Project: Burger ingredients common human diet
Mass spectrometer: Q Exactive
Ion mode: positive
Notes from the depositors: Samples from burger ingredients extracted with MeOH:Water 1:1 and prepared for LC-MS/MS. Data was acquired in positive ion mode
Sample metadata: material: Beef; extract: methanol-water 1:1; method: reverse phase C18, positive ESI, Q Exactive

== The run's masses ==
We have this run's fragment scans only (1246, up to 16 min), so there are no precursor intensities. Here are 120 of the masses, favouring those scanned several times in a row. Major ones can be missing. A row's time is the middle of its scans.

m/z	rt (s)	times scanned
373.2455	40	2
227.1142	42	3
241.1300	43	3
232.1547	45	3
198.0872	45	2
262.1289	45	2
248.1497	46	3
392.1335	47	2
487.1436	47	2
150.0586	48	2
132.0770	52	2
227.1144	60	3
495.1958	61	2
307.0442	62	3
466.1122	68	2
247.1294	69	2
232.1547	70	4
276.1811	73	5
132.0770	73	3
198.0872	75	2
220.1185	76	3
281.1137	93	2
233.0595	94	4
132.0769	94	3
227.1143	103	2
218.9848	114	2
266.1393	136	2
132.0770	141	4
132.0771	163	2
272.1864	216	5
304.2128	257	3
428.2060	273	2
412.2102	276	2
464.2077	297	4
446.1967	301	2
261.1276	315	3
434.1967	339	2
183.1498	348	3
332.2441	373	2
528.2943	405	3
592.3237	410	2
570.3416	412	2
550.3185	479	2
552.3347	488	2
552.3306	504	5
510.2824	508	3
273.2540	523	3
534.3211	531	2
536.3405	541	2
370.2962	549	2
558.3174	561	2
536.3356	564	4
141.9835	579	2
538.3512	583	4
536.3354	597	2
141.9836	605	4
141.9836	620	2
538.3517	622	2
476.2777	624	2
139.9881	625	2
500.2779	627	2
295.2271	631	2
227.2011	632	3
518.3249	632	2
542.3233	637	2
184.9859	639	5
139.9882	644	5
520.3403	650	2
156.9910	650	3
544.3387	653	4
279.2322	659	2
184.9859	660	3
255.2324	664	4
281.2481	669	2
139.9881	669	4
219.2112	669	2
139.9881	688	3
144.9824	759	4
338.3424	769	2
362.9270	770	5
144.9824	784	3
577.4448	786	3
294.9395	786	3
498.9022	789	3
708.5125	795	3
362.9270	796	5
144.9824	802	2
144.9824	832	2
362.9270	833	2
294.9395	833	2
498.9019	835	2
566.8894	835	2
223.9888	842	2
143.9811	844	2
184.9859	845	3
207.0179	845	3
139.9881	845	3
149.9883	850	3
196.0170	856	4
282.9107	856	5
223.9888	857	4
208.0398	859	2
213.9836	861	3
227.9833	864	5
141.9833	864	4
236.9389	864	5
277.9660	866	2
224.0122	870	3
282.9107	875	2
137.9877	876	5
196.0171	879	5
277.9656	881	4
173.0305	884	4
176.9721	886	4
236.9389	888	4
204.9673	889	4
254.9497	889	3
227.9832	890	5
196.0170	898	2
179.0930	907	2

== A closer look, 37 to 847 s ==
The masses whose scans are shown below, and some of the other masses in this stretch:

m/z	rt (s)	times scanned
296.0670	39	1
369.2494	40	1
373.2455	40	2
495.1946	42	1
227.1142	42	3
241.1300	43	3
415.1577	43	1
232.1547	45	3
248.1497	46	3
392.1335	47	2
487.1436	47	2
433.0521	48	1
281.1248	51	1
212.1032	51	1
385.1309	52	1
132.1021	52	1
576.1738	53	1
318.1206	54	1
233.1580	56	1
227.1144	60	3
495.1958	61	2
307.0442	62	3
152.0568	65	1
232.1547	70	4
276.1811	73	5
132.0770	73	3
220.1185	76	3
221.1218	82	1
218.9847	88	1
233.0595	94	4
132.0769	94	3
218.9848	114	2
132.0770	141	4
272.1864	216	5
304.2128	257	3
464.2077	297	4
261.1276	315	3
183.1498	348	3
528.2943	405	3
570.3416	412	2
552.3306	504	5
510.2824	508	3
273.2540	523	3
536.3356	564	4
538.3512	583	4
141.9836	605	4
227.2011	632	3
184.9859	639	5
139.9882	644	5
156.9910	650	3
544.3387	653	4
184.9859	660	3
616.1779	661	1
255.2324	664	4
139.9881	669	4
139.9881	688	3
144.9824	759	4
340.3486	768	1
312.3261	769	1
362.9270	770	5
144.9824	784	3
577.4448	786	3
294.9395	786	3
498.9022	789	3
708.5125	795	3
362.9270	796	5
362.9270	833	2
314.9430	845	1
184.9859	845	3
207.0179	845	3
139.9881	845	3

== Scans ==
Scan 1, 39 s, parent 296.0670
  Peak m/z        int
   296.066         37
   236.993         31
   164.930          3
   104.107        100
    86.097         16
Likely Glycero-3-phosphocholine, C[N+](C)(C)CCOP(=O)([O-])OCC(O)CO (C8H20NO6P, [M+K]+). (p = 0.87). Likely class: Glycerophospholipids.
Structure candidates for C8H20NO6P [M+K]+, most likely first: Glycero-3-phosphocholine, C[N+](C)(C)CCOP(=O)([O-])OCC(O)CO (0.87) | not listed (0.13)
Annotated peaks: 86.097: C5H12N+ | 104.107: C5H14NO+ choline | 236.993: C5H11KO6P+ (piece *CCOP(=O)([O-])OCC(O)CO) | 296.066: C8H20KNO6P+ precursor

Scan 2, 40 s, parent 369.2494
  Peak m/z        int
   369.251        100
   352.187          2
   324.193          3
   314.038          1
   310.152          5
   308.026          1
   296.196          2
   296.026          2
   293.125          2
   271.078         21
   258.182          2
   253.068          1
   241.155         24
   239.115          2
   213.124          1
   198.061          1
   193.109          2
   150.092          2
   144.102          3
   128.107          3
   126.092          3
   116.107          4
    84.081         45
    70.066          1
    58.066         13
Tentative composition C18H33N4O4+. (p = 0.77).
Annotated peaks: 58.066: C3H8N+ | 84.081: C5H10N+ | 116.107: C6H14NO+ | 126.092: C7H12NO+ | 128.107: C7H14NO+ | 144.102: C7H14NO2+ | 150.092: C9H12NO+ | 241.155: C12H21N2O3+ (loss of C6H12N2O) | 258.182: C12H24N3O3+ (loss of C6H9NO) | 324.193: C16H26N3O4+ (loss of C2H7N) | 369.251: C18H33N4O4+ precursor

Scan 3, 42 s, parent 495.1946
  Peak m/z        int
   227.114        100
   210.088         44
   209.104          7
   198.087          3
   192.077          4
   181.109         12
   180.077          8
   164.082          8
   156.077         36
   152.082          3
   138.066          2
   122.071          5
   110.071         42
Tentative formulas, best first: C18H31N4O12+, score 0.33.

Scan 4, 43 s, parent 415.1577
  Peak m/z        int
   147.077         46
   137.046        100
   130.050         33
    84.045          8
No annotation.

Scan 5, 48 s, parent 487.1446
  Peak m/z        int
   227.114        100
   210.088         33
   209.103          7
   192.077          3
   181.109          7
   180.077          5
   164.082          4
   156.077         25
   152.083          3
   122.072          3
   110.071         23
No annotation.

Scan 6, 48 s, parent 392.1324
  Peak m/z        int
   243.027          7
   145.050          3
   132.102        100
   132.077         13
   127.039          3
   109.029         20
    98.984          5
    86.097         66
Tentative formulas, best first: C17H23NNaO8+, score 0.61. The first would be C17H23NO8 as [M+Na]+. If C17H23NNaO8+: assigned product ions: 243.027 C11H8NaO5+, 132.102 C6H14NO2+, 109.029 C6H5O2+, 86.097 C5H12N+.

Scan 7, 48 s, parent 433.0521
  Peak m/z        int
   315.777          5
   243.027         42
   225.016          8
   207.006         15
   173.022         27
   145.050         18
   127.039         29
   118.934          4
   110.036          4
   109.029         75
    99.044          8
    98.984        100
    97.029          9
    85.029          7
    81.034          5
Tentative formulas, best first: C20H18O7PS+, score 0.37; C9H23O15P2+, score 0.13.

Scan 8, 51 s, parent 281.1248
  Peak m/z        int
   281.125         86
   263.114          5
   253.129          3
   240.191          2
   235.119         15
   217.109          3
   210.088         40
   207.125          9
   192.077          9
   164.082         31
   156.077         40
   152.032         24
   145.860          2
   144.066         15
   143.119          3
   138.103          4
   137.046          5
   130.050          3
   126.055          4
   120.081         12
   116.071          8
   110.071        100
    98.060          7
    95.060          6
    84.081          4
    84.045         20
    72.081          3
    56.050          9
Tentatively CC(NCCC(=O)NC(Cc1cnc[nH]1)C(=O)O)C(=O)O (C12H18N4O5, [M+H-H2O]+). (p = 0.63).
Structure candidates for C12H18N4O5 [M+H-H2O]+, most likely first: CC(NCCC(=O)NC(Cc1cnc[nH]1)C(=O)O)C(=O)O (0.63) | CC(O)C(=O)NCCC(=O)NC(Cc1cnc[nH]1)C(=O)O (in silico) (0.03) | not listed (0.34)
Annotated peaks: 56.050: C3H6N+ | 84.045: C4H6NO+ (loss of C8H11N3O3) | 84.081: C5H10N+ (loss of C7H7N3O4) | 95.060: C5H7N2+ (loss of C7H10N2O4) | 98.060: C5H8NO+ (loss of C7H9N3O3) | 110.071: C5H8N3+ (loss of C7H9NO4) | 116.071: C5H10NO2+ (loss of C7H7N3O2) | 120.081: C8H10N+ (loss of C4H7N3O4) | 137.046: C5H5N4O+ (loss of C7H12O3) | 138.103: C7H12N3+ (loss of C5H5NO4) | 144.066: C6H10NO3+ (loss of C6H7N3O) | 156.077: C6H10N3O2+ (loss of C6H7NO2) | 164.082: C8H10N3O+ (loss of C4H7NO3) | 192.077: C9H10N3O2+ (loss of C3H7NO2) | 207.125: C10H15N4O+ (loss of C2H2O3) | 210.088: C9H12N3O3+ (loss of C3H5NO) | 235.119: C11H15N4O2+ (loss of CH2O2) | 263.114: C12H15N4O3+ (loss of H2O) | 281.125: C12H17N4O4+ precursor

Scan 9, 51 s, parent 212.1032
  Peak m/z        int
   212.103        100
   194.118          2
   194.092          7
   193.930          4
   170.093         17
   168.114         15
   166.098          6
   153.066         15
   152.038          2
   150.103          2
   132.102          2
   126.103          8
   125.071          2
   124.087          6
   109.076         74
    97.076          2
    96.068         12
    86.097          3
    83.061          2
Likely N-Acetyl-3-methylhistidine, CC(=O)NC(Cc1cncn1C)C(=O)O or a close isomer (C9H13N3O3, [M+H]+). (p = 0.70). Likely class: Carboxylic acids and derivatives.
Structure candidates for C9H13N3O3 [M+H]+, most likely first: N-Acetyl-3-methylhistidine, CC(=O)NC(Cc1cncn1C)C(=O)O (0.49) | N-Acetyl-1-methyl-histidine, CC(=O)NC(Cc1cn(C)cn1)C(=O)O (0.07) | not listed (0.44)
Annotated peaks: 86.097: C5H12N+ (loss of C4H2N2O3) | 109.076: C6H9N2+ (loss of C3H5NO3) | 124.087: C6H10N3+ (loss of C3H4O3) | 126.103: C6H12N3+ (loss of C3H2O3) | 153.066: C7H9N2O2+ (loss of C2H5NO) | 166.098: C8H12N3O+ (loss of CH2O2) | 168.114: C8H14N3O+ (loss of CO2) | 170.093: C7H12N3O2+ (loss of C2H2O) | 194.092: C9H12N3O2+ (loss of H2O) | 212.103: C9H14N3O3+ precursor

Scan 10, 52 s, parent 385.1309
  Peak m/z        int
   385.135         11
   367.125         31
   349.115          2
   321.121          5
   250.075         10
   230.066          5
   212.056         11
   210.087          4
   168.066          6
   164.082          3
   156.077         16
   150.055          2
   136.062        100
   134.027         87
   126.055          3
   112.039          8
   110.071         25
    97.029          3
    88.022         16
Tentatively S-adenosylhomocysteine, Nc1ncnc2c1ncn2C1OC(CSCCC(N)C(=O)O)C(O)C1O (C14H20N6O5S, [M+H]+). This scan alone may not settle the call. (p = 0.52).
Structure candidates for C14H20N6O5S [M+H]+, most likely first: S-adenosylhomocysteine, Nc1ncnc2c1ncn2C1OC(CSCCC(N)C(=O)O)C(O)C1O (0.52) | not listed (0.48)
Annotated peaks: 88.022: C3H6NS+ | 110.071: C5H8N3+ | 112.039: C5H6NO2+ | 134.027: C4H8NO2S+ | 136.062: C5H6N5+ | 156.077: C6H10N3O2+ | 168.066: C8H10NO3+ | 210.087: C9H12N3O3+ (loss of C5H9N3O2S) | 212.056: C9H10NO5+ (loss of C5H11N5S) | 250.075: C9H16NO5S+ (loss of C5H5N5) | 321.121: C14H17N4O5+ (loss of H4N2S)

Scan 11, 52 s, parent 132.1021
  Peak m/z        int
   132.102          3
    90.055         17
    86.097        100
Tentatively Leucine, CC(C)CC(N)C(=O)O or a related isomer (C6H13NO2, [M+H]+). (p = 0.55). Likely class: Carboxylic acids and derivatives.
Annotated peaks: 86.097: C5H12N+ (loss of CH2O2) | 90.055: C3H8NO2+ (loss of C3H6) | 132.102: C6H14NO2+ precursor

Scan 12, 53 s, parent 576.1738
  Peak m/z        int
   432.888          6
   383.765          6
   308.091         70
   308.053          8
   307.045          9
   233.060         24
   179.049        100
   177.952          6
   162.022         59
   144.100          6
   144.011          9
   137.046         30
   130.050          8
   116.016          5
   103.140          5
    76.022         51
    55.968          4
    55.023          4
Not annotated.

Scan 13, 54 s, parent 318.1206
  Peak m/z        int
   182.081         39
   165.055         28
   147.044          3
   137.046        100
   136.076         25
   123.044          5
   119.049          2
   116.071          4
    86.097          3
Unassigned.

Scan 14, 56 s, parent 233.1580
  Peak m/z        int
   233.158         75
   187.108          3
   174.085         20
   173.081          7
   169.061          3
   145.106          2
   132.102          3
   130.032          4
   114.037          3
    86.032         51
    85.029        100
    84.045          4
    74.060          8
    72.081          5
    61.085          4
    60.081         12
The ion is C11H22NO4+. (p = 0.98) Likely class: Fatty Acyls. The selected precursor is its M+1 isotope peak.

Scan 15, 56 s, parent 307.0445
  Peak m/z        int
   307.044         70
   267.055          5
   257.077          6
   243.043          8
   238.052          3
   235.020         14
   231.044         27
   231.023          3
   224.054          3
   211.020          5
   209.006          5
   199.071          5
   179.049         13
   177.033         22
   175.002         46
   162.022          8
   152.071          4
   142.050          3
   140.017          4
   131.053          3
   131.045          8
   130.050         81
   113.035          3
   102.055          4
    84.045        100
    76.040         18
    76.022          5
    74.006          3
Tentative formulas, best first: C8H12N4O7P+, score 0.43. Precursor loses C5H8O4 to 175.002.

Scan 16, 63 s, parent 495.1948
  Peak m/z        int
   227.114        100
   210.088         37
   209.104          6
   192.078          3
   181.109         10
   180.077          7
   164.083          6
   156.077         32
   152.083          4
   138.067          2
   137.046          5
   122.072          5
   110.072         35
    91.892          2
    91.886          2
Unassigned.

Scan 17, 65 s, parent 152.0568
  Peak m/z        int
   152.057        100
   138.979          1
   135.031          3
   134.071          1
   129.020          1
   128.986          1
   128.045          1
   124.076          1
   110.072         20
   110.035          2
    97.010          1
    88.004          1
The ion is C5H6N5O+.

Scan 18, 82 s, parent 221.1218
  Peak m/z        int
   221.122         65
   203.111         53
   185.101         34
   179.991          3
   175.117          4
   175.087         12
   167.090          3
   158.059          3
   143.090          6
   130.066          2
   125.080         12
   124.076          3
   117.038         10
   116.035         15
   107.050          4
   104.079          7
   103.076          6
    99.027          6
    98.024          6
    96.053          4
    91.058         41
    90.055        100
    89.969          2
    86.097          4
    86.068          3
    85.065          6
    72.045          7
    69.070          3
The ion is C9H18NO5+. The selected precursor is its M+1 isotope peak.

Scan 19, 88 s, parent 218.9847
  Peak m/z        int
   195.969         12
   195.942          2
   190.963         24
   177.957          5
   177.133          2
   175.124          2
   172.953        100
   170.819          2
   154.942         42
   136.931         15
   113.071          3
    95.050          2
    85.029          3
Likely inorganic or metal-containing ion. (p = 0.80)

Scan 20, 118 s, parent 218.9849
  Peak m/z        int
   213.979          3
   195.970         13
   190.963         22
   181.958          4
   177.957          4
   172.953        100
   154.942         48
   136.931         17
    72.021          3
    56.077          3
Likely inorganic or metal-containing ion. (p = 0.80)

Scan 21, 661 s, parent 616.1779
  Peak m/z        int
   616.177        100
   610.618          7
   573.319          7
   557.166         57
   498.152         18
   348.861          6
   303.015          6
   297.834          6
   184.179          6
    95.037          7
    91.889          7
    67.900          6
Tentative formulas, best first: C28H30N3O13+, score 0.12.

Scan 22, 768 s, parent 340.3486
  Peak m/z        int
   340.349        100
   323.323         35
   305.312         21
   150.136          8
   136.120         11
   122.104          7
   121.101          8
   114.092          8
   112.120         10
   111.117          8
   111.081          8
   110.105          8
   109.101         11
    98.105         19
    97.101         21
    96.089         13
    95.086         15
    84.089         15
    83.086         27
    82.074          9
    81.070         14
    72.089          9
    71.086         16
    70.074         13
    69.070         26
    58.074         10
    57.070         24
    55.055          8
Precursor loses NH3 to 323.323, H2O + NH3 to 305.312.

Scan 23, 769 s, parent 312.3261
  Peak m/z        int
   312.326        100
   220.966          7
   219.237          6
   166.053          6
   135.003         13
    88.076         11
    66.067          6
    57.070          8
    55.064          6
Tentative composition C20H42NO+.

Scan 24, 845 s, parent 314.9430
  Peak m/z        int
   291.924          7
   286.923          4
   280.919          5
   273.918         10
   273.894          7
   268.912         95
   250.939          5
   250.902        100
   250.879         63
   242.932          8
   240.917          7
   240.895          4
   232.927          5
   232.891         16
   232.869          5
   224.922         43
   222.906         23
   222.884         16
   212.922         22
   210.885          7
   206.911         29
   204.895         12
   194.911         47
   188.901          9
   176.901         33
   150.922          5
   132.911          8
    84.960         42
Likely inorganic or metal-containing ion. (p = 0.80)

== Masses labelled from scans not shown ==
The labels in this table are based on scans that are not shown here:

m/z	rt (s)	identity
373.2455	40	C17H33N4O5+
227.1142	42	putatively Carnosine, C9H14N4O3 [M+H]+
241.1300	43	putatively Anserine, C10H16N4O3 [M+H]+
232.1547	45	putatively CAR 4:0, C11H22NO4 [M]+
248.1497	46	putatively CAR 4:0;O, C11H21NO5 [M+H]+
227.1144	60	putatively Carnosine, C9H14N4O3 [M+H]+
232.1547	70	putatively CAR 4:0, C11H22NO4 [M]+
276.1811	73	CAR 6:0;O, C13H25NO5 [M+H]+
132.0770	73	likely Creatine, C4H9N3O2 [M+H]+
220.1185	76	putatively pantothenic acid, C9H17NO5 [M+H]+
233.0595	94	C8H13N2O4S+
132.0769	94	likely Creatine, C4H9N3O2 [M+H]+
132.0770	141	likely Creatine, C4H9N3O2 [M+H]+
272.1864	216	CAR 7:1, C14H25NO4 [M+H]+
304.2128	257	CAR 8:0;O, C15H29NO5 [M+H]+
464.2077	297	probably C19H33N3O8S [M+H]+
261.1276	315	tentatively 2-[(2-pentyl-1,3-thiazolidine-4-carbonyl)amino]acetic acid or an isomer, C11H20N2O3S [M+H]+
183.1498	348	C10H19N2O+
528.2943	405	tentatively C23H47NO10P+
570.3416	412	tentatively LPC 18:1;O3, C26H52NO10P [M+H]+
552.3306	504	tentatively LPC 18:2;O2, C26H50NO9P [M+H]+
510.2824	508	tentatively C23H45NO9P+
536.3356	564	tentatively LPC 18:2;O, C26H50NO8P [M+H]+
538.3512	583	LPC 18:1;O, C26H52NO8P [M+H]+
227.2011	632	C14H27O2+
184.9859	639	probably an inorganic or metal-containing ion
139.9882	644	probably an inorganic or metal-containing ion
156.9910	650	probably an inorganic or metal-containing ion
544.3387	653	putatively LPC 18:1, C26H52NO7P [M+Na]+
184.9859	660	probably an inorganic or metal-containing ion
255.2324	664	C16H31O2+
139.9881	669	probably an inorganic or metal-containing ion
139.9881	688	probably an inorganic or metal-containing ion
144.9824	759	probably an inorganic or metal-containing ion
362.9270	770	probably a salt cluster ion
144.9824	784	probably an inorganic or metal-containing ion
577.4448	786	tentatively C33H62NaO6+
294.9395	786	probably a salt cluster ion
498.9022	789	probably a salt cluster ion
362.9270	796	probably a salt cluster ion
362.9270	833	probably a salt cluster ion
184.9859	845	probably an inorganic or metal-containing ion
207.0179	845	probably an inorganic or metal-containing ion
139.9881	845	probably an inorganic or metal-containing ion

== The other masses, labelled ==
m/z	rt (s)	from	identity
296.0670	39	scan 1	likely Glycero-3-phosphocholine, C8H20NO6P [M+K]+
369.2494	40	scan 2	tentatively C18H33N4O4+
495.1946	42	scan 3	unassigned
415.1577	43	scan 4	unassigned
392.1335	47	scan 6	unassigned
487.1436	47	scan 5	unassigned
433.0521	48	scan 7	unassigned
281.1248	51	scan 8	tentatively CC(NCCC(=O)NC(Cc1cnc[nH]1)C(=O)O)C(=O)O, C12H18N4O5 [M+H-H2O]+
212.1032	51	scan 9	likely N-Acetyl-3-methylhistidine or an isomer, C9H13N3O3 [M+H]+
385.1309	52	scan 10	tentatively S-adenosylhomocysteine, C14H20N6O5S [M+H]+
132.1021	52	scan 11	tentatively Leucine or an isomer, C6H13NO2 [M+H]+
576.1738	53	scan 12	unassigned
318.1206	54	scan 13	unassigned
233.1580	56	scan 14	perhaps an isotope peak of C11H22NO4+
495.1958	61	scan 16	unassigned
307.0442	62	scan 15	unassigned
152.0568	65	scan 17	probably C5H6N5O+
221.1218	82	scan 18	perhaps an isotope peak of C9H18NO5+
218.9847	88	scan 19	probably an inorganic or metal-containing ion
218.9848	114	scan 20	probably an inorganic or metal-containing ion
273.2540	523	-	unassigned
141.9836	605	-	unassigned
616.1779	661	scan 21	unassigned
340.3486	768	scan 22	unassigned
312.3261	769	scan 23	tentatively C20H42NO+
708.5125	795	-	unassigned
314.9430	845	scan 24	probably an inorganic or metal-containing ion